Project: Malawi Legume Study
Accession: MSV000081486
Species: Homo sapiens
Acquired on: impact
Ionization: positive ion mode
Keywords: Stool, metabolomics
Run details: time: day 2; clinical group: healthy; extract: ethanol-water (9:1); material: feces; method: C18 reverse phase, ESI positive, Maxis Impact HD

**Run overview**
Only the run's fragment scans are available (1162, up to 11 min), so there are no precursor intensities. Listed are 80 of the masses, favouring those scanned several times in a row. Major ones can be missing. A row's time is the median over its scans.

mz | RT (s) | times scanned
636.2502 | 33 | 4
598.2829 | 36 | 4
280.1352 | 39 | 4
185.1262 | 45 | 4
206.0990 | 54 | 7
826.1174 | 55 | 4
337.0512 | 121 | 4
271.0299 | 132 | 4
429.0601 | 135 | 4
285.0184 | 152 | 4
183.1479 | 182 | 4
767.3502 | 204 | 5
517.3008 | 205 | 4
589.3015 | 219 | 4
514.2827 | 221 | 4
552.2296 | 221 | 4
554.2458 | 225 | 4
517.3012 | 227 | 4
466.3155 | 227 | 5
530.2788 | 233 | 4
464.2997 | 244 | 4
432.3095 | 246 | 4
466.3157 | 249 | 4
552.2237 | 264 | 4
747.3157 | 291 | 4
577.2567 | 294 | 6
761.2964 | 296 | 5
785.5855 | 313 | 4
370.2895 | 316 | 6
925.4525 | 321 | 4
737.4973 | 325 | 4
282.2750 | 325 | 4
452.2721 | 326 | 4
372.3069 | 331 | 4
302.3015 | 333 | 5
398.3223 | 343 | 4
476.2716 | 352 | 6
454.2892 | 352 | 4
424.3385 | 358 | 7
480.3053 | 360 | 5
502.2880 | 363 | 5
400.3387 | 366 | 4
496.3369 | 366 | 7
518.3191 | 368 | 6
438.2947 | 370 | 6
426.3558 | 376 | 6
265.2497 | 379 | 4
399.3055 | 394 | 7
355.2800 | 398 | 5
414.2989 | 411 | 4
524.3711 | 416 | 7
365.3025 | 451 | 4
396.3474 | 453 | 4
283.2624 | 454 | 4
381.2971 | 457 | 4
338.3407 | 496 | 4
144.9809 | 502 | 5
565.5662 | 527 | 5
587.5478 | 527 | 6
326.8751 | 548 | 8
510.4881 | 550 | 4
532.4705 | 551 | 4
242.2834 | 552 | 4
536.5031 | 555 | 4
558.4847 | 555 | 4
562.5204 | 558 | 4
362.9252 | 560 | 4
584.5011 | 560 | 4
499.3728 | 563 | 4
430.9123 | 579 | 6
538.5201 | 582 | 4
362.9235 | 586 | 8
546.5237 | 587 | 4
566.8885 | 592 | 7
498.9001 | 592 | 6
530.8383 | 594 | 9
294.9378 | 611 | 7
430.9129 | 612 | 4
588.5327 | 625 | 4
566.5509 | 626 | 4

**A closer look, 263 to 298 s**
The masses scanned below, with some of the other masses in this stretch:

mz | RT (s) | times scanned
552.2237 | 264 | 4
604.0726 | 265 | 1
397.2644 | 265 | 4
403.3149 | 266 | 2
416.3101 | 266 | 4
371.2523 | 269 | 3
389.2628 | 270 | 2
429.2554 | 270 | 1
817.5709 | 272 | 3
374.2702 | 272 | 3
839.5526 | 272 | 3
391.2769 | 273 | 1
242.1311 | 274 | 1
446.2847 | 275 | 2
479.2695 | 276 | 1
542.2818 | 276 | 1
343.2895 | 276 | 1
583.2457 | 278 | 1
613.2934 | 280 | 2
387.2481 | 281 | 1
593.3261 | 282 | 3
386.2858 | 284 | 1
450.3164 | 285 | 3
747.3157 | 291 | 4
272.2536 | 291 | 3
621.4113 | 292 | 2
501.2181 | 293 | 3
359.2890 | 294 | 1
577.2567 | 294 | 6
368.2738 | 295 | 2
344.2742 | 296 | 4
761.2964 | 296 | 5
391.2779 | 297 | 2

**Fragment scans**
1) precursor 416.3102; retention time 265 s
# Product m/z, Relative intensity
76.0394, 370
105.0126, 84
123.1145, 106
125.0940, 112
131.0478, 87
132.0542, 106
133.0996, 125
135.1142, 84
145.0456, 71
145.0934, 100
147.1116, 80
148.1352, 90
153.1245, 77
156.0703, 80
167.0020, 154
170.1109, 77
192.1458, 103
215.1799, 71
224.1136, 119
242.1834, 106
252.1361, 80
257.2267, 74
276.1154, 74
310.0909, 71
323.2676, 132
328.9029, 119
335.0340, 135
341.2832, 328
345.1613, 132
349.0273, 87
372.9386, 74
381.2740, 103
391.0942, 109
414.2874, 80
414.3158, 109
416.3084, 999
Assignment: Mass differences fit H2O + NH3 to 381.2740. Low-mass fragments fit 147.1116 C6H15N2O2+, 76.0394 C2H6NO2+.

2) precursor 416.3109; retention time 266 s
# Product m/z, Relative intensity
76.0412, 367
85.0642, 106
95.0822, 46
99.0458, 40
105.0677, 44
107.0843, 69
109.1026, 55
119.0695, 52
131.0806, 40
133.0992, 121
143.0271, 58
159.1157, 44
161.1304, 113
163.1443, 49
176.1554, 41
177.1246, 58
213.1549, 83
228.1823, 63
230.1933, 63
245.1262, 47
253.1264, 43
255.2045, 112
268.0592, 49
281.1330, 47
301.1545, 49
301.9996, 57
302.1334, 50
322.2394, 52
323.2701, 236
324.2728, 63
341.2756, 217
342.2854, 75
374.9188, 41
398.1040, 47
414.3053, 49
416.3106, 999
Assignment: Low-mass fragments fit 131.0806 C5H11N2O2+, 119.0695 C5H11O3+.

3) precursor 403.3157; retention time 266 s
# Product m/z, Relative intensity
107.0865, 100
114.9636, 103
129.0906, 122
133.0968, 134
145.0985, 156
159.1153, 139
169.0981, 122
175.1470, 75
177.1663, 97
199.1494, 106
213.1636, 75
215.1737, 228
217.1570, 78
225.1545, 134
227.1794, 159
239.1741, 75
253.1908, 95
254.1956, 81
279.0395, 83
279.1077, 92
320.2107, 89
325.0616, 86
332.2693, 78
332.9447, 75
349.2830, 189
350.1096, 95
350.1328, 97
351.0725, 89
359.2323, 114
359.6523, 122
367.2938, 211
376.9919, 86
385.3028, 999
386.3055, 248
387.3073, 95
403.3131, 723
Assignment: Mass differences fit H2O to 385.3028, 2 H2O to 367.2938, 3 H2O to 349.2830. Low-mass fragments fit 133.0968 C5H13N2O2+, 107.0865 C8H11+.

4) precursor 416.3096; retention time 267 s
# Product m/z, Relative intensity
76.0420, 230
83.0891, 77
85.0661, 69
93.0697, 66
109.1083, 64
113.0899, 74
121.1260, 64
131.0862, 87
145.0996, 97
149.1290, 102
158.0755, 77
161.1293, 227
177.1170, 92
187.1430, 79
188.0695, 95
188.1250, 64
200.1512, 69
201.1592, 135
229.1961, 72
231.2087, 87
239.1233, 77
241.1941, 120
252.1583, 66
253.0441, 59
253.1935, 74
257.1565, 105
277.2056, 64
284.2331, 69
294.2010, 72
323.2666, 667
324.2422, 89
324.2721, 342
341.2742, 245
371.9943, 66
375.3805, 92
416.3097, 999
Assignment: Low-mass fragments fit 131.0862 C10H11+, 93.0697 C7H9+, 85.0661 C5H9O+.

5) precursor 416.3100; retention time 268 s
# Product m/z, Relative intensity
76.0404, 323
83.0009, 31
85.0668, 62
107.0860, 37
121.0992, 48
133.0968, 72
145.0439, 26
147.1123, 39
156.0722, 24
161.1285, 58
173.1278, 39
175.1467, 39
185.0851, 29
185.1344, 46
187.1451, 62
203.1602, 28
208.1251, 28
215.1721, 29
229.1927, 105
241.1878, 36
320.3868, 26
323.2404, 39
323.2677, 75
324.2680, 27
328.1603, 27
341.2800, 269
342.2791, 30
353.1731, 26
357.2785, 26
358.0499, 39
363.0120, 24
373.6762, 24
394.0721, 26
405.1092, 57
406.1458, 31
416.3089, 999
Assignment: Mass differences fit C2H5NO2 to 341.2800. Low-mass fragments fit 147.1123 C6H15N2O2+, 133.0968 C5H13N2O2+, 107.0860 C8H11+, 76.0404 C2H6NO2+.

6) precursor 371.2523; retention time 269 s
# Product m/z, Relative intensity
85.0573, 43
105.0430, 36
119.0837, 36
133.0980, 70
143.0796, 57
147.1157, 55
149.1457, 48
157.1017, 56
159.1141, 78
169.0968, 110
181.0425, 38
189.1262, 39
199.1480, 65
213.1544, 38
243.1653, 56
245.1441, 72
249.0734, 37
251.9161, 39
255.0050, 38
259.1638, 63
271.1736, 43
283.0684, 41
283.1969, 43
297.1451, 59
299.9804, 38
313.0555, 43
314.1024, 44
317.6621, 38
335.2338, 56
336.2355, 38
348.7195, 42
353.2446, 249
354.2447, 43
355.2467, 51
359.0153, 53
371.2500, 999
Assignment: Low-mass fragments fit 157.1017 C12H13+. Tentative formulas, best first: C19H35N2O5+ 0.47.

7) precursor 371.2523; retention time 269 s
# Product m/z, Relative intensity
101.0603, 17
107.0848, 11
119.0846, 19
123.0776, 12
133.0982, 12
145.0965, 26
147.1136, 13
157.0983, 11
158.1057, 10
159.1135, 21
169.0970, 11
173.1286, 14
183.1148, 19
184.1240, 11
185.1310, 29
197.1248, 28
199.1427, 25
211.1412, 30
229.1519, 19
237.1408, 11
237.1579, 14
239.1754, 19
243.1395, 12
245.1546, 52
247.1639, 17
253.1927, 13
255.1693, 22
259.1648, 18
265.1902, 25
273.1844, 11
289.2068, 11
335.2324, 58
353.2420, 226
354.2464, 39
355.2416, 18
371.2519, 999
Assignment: Tentative composition C19H35N2O5+. A better scan would help confirm this. Estimated probability 0.71.
Fragment ions:
- 101.0603 C5H9O2+
- 107.0848 C8H11+
- 119.0846 C9H11+
- 123.0776 C3H11N2O3+
- 133.0982 C5H13N2O2+
- 145.0965 C6H13N2O2+
- 147.1136 C6H15N2O2+
- 157.0983 C7H13N2O2+
- 159.1135 C7H15N2O2+
- 169.0970 C8H13N2O2+
- 173.1286 C8H17N2O2+
- 199.1427 C10H19N2O2+
- 239.1754 C13H23N2O2+
- 243.1395 C16H19O2+
- 245.1546 C16H21O2+
- 247.1639 C11H23N2O4+
- 253.1927 C14H25N2O2+
- 255.1693 C13H23N2O3+
- 259.1648 C12H23N2O4+
- 265.1902 C15H25N2O2+
- 273.1844 C18H25O2+
- 335.2324 C19H31N2O3+ (loss of 2 H2O)
- 353.2420 C19H33N2O4+ (loss of H2O)
- 371.2519 precursor

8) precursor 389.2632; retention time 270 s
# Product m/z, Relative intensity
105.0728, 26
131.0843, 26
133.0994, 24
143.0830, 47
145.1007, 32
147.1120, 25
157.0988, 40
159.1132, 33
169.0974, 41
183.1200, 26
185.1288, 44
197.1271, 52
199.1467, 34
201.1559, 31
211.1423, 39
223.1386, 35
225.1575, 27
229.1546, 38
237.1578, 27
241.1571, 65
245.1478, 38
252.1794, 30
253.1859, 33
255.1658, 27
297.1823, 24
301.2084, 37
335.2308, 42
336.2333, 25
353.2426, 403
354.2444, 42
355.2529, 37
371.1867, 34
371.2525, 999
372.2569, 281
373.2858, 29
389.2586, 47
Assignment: Mass differences fit H2O to 371.2525, 2 H2O to 353.2426.

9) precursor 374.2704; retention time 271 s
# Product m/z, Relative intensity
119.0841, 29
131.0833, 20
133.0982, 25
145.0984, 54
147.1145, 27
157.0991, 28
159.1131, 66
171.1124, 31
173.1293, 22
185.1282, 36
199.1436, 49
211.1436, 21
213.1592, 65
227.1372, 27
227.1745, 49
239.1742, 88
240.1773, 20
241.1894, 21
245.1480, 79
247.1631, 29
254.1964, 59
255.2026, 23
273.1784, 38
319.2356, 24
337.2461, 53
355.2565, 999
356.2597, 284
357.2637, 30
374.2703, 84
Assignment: Tentative composition C23H36NO3+. A better scan would help confirm this. Some main peaks are unassigned, so the spectrum may be mixed.

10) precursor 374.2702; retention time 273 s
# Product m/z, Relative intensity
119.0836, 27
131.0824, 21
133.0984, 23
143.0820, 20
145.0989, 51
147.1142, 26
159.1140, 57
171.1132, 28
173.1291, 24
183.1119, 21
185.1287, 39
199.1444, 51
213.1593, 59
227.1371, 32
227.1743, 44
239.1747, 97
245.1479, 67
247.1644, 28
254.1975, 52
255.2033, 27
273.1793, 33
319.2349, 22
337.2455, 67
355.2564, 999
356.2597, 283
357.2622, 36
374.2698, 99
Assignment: Tentative composition C23H36NO3+. A better scan would help confirm this. Some main peaks are unassigned, so the spectrum may be mixed.

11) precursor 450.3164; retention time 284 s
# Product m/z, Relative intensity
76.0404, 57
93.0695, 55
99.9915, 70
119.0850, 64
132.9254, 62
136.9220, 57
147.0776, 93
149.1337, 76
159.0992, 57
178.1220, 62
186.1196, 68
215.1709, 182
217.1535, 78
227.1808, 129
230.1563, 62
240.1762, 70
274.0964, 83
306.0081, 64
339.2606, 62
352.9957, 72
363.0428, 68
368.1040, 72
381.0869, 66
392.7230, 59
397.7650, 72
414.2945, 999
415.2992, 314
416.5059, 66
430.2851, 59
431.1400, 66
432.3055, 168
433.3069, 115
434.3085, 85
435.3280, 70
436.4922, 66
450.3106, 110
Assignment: Tentative composition C33H40N+. May be an in-source fragment.

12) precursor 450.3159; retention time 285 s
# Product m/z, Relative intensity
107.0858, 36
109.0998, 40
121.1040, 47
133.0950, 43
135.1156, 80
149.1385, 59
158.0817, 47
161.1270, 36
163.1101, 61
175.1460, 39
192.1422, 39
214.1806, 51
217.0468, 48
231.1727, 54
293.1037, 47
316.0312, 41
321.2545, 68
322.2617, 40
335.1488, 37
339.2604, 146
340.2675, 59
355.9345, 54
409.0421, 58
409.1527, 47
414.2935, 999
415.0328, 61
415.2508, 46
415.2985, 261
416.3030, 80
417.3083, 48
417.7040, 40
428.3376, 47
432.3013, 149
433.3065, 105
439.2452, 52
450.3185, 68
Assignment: Mass differences fit 2 H2O to 414.2935. Low-mass fragments fit 149.1385 C5H17N4O+.

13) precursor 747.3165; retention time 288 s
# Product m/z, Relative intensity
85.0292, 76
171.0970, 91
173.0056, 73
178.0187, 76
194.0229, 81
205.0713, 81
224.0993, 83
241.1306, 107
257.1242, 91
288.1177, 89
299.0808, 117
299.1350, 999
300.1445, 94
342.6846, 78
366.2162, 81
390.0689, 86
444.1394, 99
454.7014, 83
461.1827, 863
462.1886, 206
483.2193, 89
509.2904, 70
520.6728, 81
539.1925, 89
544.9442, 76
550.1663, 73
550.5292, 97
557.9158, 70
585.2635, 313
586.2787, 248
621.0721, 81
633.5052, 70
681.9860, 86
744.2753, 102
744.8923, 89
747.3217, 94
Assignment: Mass differences fit C6H10O5 to 585.2635. Low-mass fragments fit 85.0292 C4H5O2+.

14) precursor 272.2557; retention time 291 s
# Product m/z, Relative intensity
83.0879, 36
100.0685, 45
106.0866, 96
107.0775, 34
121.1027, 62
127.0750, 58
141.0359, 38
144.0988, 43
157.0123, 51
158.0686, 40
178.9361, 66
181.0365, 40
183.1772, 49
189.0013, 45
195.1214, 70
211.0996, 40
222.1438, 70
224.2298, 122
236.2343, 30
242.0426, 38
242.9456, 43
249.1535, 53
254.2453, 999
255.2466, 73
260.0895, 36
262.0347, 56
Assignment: Mass differences fit H2O to 254.2453.

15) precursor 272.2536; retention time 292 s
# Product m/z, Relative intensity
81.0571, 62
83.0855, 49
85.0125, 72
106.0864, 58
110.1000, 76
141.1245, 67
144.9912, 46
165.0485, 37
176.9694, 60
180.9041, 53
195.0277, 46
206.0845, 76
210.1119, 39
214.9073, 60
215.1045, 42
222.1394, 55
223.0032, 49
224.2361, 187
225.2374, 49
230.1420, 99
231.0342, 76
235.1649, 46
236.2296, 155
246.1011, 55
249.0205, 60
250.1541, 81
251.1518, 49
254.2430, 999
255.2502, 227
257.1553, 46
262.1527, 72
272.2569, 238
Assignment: Mass differences fit H2O to 254.2430.

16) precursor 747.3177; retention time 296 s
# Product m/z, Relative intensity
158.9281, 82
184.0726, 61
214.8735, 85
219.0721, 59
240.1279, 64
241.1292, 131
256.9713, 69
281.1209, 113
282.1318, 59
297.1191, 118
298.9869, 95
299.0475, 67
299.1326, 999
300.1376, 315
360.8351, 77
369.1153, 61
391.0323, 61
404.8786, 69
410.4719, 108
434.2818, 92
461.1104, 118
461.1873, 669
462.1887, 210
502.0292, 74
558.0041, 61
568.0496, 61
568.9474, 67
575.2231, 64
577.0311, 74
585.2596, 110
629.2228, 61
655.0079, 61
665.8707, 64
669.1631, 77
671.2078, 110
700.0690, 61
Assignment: Tentative composition C39H47N4O11+. A better scan would help confirm this. Estimated probability 0.65.
Fragment ions:
- 219.0721 C6H11N4O5+
- 299.1326 C11H23O9+
- 575.2231 C28H35N2O11+
- 629.2228 C33H33N4O9+
Ranked candidates for C39H46N4O11 [M+H]+:
- C=CC1=C(C)C(=Cc2[nH]c(Cc3[nH]c(C=C4NC(=O)C(C)=C4C=C)c(C)c3CCC(=O)OCC3OC(O)C(O)C(O)C3O)c(CCC(=O)O)c2C)NC1=O 25%
- C=CC1=C(C)C(=Cc2[nH]c(Cc3[nH]c(C=C4NC(=O)C(C)=C4C=C)c(C)c3CCC(=O)O)c(CCC(=O)OC3OC(CO)C(O)C(O)C3O)c2C)NC1=O 4%
- other 71%

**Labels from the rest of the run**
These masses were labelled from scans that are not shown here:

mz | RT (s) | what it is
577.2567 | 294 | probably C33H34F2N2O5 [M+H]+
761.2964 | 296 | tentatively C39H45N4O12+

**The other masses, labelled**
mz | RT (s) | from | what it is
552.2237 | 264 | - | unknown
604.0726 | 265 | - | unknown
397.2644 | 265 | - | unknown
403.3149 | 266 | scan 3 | unknown
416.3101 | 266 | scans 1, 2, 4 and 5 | unknown
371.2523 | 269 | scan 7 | tentatively C19H35N2O5+
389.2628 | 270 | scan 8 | unknown
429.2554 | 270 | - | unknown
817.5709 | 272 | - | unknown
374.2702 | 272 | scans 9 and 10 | tentatively C23H36NO3+ (the spectrum may be mixed)
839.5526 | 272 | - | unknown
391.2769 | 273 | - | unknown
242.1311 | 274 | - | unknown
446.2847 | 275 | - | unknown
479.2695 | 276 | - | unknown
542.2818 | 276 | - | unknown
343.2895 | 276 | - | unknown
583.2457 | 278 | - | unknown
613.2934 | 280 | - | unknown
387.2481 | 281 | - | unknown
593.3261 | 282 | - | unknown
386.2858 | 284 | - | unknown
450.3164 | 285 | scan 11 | tentatively C33H40N+
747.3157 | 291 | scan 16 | tentatively C39H47N4O11+
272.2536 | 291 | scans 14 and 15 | unknown
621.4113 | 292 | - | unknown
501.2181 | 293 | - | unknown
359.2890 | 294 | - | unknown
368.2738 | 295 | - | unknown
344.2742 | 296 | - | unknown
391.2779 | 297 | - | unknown